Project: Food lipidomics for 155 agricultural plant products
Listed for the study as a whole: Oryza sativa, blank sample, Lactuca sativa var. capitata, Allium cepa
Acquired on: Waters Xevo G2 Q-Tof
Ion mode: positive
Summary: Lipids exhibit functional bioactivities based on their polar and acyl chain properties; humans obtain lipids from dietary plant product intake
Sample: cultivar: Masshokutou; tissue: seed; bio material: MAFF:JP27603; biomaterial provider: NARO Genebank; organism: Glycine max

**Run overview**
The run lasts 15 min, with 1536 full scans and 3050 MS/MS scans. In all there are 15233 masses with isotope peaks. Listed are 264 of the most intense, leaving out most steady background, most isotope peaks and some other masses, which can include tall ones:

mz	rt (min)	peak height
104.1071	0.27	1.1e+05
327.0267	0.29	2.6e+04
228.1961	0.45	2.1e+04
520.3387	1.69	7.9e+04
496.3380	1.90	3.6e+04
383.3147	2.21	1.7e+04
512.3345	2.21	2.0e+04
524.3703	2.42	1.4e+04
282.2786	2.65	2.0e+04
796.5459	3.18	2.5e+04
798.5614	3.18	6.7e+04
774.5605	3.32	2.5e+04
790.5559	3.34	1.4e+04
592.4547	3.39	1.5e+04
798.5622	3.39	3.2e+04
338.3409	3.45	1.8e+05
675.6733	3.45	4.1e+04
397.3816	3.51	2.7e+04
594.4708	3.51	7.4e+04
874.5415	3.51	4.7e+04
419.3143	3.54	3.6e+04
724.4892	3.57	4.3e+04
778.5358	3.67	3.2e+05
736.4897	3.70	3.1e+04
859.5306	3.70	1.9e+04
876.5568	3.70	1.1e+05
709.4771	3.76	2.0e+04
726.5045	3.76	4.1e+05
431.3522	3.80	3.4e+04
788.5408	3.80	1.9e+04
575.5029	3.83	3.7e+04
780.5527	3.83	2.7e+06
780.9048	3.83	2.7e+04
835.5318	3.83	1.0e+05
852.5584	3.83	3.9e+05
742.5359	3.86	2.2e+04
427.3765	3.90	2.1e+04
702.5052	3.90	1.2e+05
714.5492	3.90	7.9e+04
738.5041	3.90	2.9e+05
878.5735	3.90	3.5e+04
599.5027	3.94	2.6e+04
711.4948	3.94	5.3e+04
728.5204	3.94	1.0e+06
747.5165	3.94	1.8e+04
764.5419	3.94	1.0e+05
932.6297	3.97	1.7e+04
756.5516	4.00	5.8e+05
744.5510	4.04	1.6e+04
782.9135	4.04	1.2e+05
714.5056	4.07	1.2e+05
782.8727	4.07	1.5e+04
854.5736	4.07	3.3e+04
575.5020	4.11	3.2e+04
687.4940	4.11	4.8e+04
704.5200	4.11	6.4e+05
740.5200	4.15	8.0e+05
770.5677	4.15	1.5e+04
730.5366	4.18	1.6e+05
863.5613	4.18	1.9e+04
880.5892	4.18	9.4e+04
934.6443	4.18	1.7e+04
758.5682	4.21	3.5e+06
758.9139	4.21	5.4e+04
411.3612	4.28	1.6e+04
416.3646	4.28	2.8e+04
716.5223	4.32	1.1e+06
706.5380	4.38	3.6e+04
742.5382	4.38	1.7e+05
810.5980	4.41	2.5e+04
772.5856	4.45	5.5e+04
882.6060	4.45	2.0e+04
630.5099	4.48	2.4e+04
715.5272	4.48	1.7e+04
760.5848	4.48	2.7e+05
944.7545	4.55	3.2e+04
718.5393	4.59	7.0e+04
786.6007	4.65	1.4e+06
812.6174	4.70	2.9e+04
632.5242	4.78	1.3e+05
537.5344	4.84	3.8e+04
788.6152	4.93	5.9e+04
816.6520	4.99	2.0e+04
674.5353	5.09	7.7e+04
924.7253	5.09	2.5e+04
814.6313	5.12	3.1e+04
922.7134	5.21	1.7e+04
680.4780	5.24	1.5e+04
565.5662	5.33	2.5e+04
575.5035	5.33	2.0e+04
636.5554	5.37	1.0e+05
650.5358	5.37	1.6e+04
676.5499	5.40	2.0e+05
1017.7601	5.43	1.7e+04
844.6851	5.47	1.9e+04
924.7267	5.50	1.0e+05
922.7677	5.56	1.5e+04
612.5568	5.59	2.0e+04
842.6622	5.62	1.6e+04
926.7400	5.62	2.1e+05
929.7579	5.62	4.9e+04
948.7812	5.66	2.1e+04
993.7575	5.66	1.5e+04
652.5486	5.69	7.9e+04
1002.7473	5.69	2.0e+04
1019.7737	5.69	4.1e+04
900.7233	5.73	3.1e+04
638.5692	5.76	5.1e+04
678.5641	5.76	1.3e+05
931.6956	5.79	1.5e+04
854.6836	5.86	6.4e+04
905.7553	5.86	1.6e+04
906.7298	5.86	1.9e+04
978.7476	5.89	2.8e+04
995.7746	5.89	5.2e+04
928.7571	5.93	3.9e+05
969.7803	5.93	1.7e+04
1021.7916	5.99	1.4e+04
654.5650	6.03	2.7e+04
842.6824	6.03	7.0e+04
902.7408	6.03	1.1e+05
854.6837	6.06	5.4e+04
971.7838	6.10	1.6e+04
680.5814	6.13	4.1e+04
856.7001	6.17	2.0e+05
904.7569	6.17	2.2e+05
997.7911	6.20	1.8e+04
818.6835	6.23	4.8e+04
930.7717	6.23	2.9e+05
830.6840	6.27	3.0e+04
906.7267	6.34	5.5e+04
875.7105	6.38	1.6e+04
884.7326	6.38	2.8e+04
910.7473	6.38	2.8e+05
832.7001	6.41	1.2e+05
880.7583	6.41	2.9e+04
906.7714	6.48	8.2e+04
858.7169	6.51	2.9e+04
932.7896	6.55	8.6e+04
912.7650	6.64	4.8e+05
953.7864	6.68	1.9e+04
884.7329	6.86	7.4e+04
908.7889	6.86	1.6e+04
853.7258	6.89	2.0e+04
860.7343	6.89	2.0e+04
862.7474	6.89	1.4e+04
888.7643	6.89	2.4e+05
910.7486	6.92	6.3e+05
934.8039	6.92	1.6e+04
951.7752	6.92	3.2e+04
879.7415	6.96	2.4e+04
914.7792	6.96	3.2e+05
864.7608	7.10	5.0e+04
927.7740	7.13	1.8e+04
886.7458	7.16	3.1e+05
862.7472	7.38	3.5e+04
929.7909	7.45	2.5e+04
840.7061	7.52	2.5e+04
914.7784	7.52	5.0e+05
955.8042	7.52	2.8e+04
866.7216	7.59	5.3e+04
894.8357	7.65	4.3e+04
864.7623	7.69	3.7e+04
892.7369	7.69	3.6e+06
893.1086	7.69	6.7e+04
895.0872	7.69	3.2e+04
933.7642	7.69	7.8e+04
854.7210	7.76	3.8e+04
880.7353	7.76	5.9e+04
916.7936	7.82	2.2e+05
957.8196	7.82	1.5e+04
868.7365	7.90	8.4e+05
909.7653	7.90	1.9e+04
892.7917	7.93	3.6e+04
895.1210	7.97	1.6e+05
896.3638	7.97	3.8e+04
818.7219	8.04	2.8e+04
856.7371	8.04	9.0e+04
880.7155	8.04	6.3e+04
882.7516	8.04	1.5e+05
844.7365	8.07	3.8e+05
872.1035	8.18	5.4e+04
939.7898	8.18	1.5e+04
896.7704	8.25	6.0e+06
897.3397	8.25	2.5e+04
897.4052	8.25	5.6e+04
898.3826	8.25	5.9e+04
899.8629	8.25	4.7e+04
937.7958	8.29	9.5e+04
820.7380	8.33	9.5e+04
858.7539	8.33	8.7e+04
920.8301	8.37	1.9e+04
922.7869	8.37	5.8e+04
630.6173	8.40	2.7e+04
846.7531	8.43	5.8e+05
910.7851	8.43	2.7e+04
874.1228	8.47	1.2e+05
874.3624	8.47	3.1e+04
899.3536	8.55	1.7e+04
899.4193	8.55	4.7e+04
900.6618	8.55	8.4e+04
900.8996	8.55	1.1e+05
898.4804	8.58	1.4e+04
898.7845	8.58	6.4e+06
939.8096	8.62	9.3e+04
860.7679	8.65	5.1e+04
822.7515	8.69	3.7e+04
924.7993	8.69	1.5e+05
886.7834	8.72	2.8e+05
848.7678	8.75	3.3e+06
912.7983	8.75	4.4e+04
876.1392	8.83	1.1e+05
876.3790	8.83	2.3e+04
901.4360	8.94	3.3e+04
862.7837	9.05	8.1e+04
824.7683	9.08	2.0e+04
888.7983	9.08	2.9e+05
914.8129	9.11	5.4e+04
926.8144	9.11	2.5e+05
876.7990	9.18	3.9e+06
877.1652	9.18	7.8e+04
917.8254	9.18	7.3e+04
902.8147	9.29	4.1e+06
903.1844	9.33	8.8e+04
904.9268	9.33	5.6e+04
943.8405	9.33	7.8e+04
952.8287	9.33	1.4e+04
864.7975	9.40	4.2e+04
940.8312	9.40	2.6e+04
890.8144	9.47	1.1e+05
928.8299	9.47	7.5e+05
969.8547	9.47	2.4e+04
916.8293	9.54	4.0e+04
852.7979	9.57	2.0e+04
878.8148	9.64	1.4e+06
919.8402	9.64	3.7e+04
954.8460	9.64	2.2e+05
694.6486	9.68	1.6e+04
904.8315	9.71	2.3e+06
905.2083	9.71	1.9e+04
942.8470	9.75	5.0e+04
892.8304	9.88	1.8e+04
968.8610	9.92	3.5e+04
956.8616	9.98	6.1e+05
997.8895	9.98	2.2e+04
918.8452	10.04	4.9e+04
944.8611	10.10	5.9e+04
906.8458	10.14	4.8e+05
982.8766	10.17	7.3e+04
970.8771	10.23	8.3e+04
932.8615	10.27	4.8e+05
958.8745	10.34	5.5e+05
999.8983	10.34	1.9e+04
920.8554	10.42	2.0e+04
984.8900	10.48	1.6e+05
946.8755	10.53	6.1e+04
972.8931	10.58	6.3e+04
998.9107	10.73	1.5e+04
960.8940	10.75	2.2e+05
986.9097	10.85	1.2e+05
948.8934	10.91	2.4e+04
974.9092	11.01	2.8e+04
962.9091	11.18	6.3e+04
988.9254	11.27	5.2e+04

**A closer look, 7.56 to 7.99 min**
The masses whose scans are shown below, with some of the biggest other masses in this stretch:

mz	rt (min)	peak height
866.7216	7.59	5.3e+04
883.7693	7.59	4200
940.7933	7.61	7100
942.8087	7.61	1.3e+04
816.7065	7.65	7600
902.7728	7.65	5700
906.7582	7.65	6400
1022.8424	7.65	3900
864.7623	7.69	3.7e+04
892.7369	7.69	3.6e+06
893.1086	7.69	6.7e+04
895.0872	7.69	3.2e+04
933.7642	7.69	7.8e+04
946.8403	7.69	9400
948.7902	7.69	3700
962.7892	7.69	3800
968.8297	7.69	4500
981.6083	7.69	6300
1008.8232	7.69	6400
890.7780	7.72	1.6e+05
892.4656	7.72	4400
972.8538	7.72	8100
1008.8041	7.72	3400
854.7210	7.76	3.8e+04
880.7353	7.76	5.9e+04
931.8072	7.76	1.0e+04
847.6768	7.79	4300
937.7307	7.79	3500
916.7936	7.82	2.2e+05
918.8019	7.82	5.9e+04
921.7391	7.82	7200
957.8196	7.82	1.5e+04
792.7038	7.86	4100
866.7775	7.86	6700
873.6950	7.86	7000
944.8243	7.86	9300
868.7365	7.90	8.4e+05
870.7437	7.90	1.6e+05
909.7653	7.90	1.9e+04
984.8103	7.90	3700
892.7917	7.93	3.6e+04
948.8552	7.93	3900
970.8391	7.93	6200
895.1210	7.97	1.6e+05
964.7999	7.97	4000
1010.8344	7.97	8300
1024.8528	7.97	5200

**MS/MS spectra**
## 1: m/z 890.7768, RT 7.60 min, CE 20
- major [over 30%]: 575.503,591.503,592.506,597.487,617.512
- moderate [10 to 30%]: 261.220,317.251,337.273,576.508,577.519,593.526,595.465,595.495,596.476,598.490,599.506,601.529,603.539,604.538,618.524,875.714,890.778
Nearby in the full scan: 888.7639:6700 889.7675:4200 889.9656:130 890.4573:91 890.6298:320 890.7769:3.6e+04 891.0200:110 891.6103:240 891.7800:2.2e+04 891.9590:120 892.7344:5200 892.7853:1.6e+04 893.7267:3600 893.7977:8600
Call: Composition C55H104NO7+; not identified further. Class: Glycerolipids.
Peak formulas, by exact mass: 890.778 C55H104NO7+ precursor; 618.524 C39H70O5+•; 617.512 C39H69O5+; 595.495 C36H67O6+; 592.506 C37H68O5+•; 577.519 C37H69O4+; 575.503 C37H67O4+; 337.273 C21H37O3+; 261.220 C18H29O+

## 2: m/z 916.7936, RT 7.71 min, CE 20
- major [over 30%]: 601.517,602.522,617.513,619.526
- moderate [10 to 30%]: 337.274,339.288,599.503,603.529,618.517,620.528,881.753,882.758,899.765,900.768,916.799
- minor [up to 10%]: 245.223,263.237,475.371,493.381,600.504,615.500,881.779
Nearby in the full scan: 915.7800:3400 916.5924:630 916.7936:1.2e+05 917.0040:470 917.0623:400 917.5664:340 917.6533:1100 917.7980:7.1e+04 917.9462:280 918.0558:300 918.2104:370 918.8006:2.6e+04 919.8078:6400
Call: Composition C57H106NO7+; not identified further.
Peak formulas, by exact mass: 916.799 C57H106NO7+ precursor; 900.768 C56H102NO7+ (CH4 lost); 899.765 C57H103O7+ (NH3 lost); 882.758 C56H100NO6+; 619.526 C39H71O5+; 617.513 C39H69O5+; 615.500 C39H67O5+; 601.517 C39H69O4+; 599.503 C39H67O4+; 493.381 C37H49+; 339.288 C21H39O3+; 337.274 C21H37O3+; 263.237 C18H31O+

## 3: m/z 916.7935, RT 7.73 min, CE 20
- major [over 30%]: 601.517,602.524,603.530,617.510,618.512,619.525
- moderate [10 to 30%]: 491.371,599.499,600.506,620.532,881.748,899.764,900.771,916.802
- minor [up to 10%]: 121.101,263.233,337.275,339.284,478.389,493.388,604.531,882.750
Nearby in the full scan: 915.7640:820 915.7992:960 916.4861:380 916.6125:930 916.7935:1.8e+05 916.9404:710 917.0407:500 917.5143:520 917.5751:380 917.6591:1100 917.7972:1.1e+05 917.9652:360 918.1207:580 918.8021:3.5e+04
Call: Composition C57H106NO7+; not identified further. Class: Glycerolipids.
Peak formulas, by exact mass: 916.802 C57H106NO7+ precursor; 618.512 C38H68NO5+; 617.510 C39H69O5+; 602.524 C39H70O4+•; 601.517 C39H69O4+; 493.388 C30H53O5+; 491.371 C30H51O5+; 478.389 C29H52NO4+; 337.275 C21H37O3+; 121.101 C9H13+

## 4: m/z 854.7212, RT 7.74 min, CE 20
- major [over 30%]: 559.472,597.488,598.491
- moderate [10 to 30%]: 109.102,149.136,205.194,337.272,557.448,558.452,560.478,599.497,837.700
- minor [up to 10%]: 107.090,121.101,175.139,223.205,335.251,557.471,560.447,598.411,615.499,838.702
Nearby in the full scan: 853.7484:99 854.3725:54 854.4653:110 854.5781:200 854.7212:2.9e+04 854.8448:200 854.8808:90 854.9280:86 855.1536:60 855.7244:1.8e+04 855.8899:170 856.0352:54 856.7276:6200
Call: Likely formula C54H92O6 ([M+NH4]+, ion C54H96NO6+). Class: Glycerolipids.
Peak formulas, by exact mass: 837.700 C54H93O6+ (NH3 lost); 615.499 C39H67O5+; 597.488 C39H65O4+; 559.472 C36H63O4+; 558.452 C35H60NO4+; 337.272 C21H37O3+; 223.205 C15H27O+; 205.194 C15H25+; 121.101 C9H13+

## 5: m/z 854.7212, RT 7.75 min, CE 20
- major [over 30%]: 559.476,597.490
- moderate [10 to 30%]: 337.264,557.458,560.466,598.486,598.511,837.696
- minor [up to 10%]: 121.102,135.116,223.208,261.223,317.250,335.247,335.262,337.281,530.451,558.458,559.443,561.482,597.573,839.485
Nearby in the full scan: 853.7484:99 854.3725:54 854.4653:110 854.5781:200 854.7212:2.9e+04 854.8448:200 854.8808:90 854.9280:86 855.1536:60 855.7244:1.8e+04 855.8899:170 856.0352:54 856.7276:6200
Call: Composition C54H96NO6+; not identified further. Class: Glycerolipids.
Peak formulas, by exact mass: 837.696 C54H93O6+ (NH3 lost); 598.486 C38H64NO4+; 597.490 C39H65O4+; 560.466 C35H62NO4+; 557.458 C36H61O4+; 261.223 C18H29O+; 135.116 C10H15+; 121.102 C9H13+

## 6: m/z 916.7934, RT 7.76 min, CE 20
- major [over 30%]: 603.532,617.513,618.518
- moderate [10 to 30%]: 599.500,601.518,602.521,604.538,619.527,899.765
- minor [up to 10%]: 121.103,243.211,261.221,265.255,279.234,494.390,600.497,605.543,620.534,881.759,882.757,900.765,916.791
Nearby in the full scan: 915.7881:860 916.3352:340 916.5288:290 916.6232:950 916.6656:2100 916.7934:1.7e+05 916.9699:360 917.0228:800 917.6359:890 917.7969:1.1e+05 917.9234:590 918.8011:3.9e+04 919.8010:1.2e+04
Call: Ion formula probably C57H106NO7+.
Peak formulas, by exact mass: 916.791 C57H106NO7+ precursor; 900.765 C56H102NO7+ (CH4 lost); 899.765 C57H103O7+ (NH3 lost); 882.757 C56H100NO6+; 881.759 C57H101O6+ (H2O + NH3 lost); 619.527 C39H71O5+; 617.513 C39H69O5+; 603.532 C39H71O4+; 601.518 C39H69O4+; 600.497 C38H66NO4+; 261.221 C18H29O+

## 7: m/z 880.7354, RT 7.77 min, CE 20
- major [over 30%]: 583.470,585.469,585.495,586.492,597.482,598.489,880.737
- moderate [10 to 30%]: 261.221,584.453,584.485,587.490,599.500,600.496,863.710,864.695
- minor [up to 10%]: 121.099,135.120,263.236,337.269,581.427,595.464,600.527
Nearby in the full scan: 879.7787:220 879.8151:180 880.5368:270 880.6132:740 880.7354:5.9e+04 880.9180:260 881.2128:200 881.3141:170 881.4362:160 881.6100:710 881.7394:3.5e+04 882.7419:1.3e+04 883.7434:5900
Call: Composition C56H98NO6+; not identified further. Class: Glycerolipids.
Peak formulas, by exact mass: 880.737 C56H98NO6+ precursor; 863.710 C56H95O6+ (NH3 lost); 600.496 C38H66NO4+; 587.490 C37H65NO4+•; 586.492 C38H66O4+•; 584.485 C34H66NO6+; 583.470 C38H63O4+; 263.236 C18H31O+; 261.221 C18H29O+

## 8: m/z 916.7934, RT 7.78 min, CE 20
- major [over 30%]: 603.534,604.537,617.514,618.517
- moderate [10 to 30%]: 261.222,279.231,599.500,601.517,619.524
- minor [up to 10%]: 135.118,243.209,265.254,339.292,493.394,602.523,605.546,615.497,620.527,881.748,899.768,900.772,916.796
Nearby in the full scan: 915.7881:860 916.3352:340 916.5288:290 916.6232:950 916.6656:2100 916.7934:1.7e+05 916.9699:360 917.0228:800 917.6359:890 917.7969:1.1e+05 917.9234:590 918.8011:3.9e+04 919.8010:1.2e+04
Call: Ion formula probably C57H106NO7+.
Peak formulas, by exact mass: 916.796 C57H106NO7+ precursor; 899.768 C57H103O7+ (NH3 lost); 617.514 C39H69O5+; 615.497 C39H67O5+; 603.534 C39H71O4+; 601.517 C39H69O4+; 599.500 C39H67O4+; 279.231 C18H31O2+; 265.254 C18H33O+; 261.222 C18H29O+

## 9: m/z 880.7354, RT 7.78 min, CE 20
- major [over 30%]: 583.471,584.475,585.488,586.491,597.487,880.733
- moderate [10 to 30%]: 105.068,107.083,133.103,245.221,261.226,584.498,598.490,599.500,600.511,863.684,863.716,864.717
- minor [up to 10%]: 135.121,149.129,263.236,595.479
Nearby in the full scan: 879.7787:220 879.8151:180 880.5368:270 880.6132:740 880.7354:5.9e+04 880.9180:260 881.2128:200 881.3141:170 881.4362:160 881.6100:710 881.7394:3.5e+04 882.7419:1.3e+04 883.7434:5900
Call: Level 3: TG 53:7 | C56H94O6 | [M+NH4]+.
Peak formulas, by exact mass: 880.733 C56H98NO6+ precursor; 864.717 C56H96O6+•; 863.716 C56H95O6+ (NH3 lost); 600.511 C39H68O4+•; 599.500 C39H67O4+; 597.487 C39H65O4+; 585.488 C38H65O4+; 583.471 C38H63O4+; 263.236 C18H31O+

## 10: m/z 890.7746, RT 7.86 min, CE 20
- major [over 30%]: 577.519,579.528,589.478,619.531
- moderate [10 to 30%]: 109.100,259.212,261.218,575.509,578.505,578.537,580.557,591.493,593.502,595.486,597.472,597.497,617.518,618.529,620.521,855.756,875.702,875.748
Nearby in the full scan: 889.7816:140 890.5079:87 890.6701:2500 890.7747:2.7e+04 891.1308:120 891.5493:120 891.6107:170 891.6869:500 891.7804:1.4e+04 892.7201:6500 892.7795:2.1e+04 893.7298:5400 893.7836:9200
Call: Ion formula probably C55H104NO7+. A better scan would help confirm this.
Peak formulas, by exact mass: 619.531 C39H71O5+; 618.529 C35H72NO7+; 597.472 C35H65O7+; 593.502 C36H67NO5+•; 580.557 C41H72O+•; 577.519 C37H69O4+; 109.100 C8H13+

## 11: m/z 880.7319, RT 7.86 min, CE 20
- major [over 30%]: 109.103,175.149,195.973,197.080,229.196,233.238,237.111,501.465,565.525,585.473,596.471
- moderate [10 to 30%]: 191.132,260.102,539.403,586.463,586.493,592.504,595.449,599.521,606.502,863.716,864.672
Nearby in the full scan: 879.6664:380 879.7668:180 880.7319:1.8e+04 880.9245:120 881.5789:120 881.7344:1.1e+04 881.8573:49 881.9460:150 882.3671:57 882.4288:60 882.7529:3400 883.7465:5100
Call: Composition C56H98NO6+; not identified further. Class: Glycerolipids. A better scan would help confirm this.
Peak formulas, by exact mass: 863.716 C56H95O6+ (NH3 lost); 606.502 C41H66O3+•; 599.521 C36H71O6+; 592.504 C37H68O5+•; 586.493 C38H66O4+•; 585.473 C37H63NO4+•; 565.525 C39H67NO+•; 501.465 C34H61O2+; 237.111 C13H17O4+; 229.196 C17H25+; 197.080 C10H13O4+; 175.149 C13H19+

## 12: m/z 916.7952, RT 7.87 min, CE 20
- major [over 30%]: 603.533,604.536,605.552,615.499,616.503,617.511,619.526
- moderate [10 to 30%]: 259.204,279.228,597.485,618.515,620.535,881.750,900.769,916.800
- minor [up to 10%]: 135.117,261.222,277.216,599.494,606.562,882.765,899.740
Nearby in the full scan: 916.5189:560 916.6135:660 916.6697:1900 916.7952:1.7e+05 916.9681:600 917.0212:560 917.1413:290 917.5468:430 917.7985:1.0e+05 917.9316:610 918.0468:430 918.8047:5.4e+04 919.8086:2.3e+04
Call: Ion formula probably C57H106NO7+.
Peak formulas, by exact mass: 916.800 C57H106NO7+ precursor; 900.769 C56H102NO7+ (CH4 lost); 620.535 C39H72O5+•; 619.526 C39H71O5+; 617.511 C39H69O5+; 616.503 C39H68O5+•; 615.499 C39H67O5+; 605.552 C39H73O4+; 603.533 C39H71O4+; 277.216 C18H29O2+; 261.222 C18H29O+; 135.117 C10H15+

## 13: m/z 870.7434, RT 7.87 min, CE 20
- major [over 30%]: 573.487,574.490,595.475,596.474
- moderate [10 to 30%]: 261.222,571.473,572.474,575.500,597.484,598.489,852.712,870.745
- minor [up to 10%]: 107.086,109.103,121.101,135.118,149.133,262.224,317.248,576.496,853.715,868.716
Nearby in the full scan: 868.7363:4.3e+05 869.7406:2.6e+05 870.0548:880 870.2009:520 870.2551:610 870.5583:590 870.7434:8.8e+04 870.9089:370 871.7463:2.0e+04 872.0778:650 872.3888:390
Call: Composition C55H98NO6+; not identified further. The selected precursor is its M+2 isotope peak.

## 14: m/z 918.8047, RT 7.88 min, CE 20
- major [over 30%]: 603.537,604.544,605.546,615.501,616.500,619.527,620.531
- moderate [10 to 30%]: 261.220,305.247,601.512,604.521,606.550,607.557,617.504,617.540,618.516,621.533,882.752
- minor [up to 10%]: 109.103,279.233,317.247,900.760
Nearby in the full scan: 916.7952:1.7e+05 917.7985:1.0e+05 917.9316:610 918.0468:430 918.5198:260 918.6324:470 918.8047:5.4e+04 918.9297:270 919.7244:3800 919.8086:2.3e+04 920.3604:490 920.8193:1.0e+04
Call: Ion formula probably C57H106NO7+. The selected precursor is its M+2 isotope peak.

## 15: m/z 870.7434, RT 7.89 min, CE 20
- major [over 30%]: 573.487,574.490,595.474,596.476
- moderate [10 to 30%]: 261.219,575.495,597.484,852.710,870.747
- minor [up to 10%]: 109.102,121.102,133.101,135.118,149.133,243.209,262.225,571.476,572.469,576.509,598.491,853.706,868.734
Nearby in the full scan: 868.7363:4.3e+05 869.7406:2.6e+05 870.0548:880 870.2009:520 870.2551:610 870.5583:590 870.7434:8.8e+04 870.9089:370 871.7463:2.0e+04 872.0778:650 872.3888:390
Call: Composition C55H98NO6+; not identified further. The selected precursor is its M+2 isotope peak.

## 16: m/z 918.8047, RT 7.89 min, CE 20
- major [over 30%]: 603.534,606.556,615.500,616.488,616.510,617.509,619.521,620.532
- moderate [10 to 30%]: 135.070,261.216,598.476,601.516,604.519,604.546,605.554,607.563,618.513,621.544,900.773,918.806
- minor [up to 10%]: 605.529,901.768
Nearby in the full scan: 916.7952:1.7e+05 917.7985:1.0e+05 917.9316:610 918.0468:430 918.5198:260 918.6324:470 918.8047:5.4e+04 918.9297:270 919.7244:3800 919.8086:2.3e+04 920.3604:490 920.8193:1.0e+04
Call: Ion formula probably C57H108NO7+. A better scan would help confirm this.

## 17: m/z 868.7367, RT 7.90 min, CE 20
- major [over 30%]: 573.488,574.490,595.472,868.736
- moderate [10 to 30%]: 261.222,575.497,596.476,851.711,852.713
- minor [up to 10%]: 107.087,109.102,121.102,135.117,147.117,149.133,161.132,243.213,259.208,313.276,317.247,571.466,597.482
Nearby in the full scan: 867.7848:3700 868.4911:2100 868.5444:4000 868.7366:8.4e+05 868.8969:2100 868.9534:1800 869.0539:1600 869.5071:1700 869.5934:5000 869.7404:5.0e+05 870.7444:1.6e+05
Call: [M+NH4]+ of TG 52:6, C55H94O6 (rule-based lipid annotation).
Peak formulas, by exact mass: 868.736 C55H98NO6+ precursor; 852.713 C54H94NO6+ (CH4 lost); 851.711 C55H95O6+ (NH3 lost); 595.472 C39H63O4+; 573.488 C37H65O4+; 317.247 C21H33O2+; 313.276 C19H37O3+; 261.222 C18H29O+; 135.117 C10H15+; 121.102 C9H13+

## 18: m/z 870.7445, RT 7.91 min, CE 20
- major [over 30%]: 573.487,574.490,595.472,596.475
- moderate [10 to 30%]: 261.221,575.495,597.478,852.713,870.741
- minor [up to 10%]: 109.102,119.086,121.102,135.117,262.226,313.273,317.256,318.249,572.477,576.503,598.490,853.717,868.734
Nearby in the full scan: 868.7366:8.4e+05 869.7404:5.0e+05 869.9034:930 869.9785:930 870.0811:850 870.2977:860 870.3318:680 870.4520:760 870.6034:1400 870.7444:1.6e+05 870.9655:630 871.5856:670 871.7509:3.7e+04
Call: Composition C55H98NO6+; not identified further. The selected precursor is its M+2 isotope peak.

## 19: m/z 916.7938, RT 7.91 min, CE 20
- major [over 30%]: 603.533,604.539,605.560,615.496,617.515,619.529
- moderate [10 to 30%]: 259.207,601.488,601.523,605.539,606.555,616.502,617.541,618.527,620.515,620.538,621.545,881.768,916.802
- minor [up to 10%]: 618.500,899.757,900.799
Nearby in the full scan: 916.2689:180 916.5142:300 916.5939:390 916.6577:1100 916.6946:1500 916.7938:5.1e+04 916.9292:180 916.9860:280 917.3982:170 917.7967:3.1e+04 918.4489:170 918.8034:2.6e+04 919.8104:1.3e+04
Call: Ion formula probably C57H106NO7+.
Peak formulas, by exact mass: 916.802 C57H106NO7+ precursor; 621.545 C39H73O5+; 620.538 C39H72O5+•; 619.529 C39H71O5+; 617.541 C39H71NO4+•; 617.515 C39H69O5+; 615.496 C39H67O5+; 603.533 C39H71O4+; 259.207 C18H27O+

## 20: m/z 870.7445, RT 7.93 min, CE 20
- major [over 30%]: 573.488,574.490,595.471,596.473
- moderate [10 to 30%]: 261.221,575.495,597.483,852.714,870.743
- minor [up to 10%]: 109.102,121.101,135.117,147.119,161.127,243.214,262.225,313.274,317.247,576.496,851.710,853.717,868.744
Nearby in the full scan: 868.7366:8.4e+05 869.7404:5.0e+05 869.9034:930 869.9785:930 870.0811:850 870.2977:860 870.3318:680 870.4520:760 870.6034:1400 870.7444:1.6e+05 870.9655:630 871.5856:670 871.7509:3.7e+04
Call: Composition C55H98NO6+; not identified further. The selected precursor is its M+2 isotope peak.

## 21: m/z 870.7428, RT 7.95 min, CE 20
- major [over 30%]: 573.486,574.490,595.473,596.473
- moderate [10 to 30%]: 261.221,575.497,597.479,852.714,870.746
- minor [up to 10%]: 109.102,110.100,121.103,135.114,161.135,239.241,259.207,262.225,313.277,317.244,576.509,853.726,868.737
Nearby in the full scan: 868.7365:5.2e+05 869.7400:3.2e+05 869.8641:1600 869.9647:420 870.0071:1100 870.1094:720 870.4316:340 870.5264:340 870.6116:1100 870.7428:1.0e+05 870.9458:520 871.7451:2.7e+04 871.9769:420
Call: Composition C55H98NO6+; not identified further. The selected precursor is its M+2 isotope peak.

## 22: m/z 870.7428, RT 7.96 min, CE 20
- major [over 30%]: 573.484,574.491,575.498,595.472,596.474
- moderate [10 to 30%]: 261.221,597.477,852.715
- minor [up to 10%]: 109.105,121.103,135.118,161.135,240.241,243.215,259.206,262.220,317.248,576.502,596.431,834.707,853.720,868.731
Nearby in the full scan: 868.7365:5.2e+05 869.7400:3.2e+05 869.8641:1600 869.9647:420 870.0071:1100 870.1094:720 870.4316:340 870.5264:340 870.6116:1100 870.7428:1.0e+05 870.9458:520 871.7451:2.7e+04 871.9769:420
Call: Composition C55H98NO6+; not identified further. The selected precursor is its M+2 isotope peak.

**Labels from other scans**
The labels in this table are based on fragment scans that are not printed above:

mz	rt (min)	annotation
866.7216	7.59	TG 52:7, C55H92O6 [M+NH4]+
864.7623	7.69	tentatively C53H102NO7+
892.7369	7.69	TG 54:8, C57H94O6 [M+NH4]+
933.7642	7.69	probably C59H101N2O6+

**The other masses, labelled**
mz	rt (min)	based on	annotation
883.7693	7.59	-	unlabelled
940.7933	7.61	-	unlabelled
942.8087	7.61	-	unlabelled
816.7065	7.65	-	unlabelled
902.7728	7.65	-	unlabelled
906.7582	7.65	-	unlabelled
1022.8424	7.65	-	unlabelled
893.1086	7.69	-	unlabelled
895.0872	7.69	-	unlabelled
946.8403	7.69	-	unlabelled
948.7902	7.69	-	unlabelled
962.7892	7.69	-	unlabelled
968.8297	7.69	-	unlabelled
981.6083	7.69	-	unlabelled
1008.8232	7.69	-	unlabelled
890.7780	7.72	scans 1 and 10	C55H104NO7+
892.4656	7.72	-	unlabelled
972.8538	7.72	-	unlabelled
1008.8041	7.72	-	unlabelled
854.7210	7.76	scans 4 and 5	probably C54H92O6 [M+NH4]+
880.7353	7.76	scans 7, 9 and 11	TG 53:7, C56H94O6 [M+NH4]+
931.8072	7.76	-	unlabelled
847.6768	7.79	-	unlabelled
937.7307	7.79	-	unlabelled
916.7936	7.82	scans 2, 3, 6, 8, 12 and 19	C57H106NO7+
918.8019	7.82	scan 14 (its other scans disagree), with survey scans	probably an isotope peak of 916.7936
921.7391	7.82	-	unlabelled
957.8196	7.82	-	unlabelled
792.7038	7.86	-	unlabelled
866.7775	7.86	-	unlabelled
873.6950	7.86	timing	probably [M+Na]+ of the molecule that gives 868.7365 (TG 52:6)
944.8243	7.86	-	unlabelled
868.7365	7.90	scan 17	TG 52:6, C55H94O6 [M+NH4]+
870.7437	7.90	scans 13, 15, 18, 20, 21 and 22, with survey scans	probably an isotope peak of 868.7365
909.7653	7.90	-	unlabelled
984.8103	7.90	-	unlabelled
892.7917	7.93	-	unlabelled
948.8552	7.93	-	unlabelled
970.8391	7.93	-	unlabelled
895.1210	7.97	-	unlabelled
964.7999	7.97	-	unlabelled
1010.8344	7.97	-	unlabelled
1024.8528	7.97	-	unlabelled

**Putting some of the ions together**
- At 7.90 min, 2 masses probably come from one molecule, TG 52:6 (C55H94O6): 868.7365 [M+NH4]+ and 873.6950 [M+Na]+.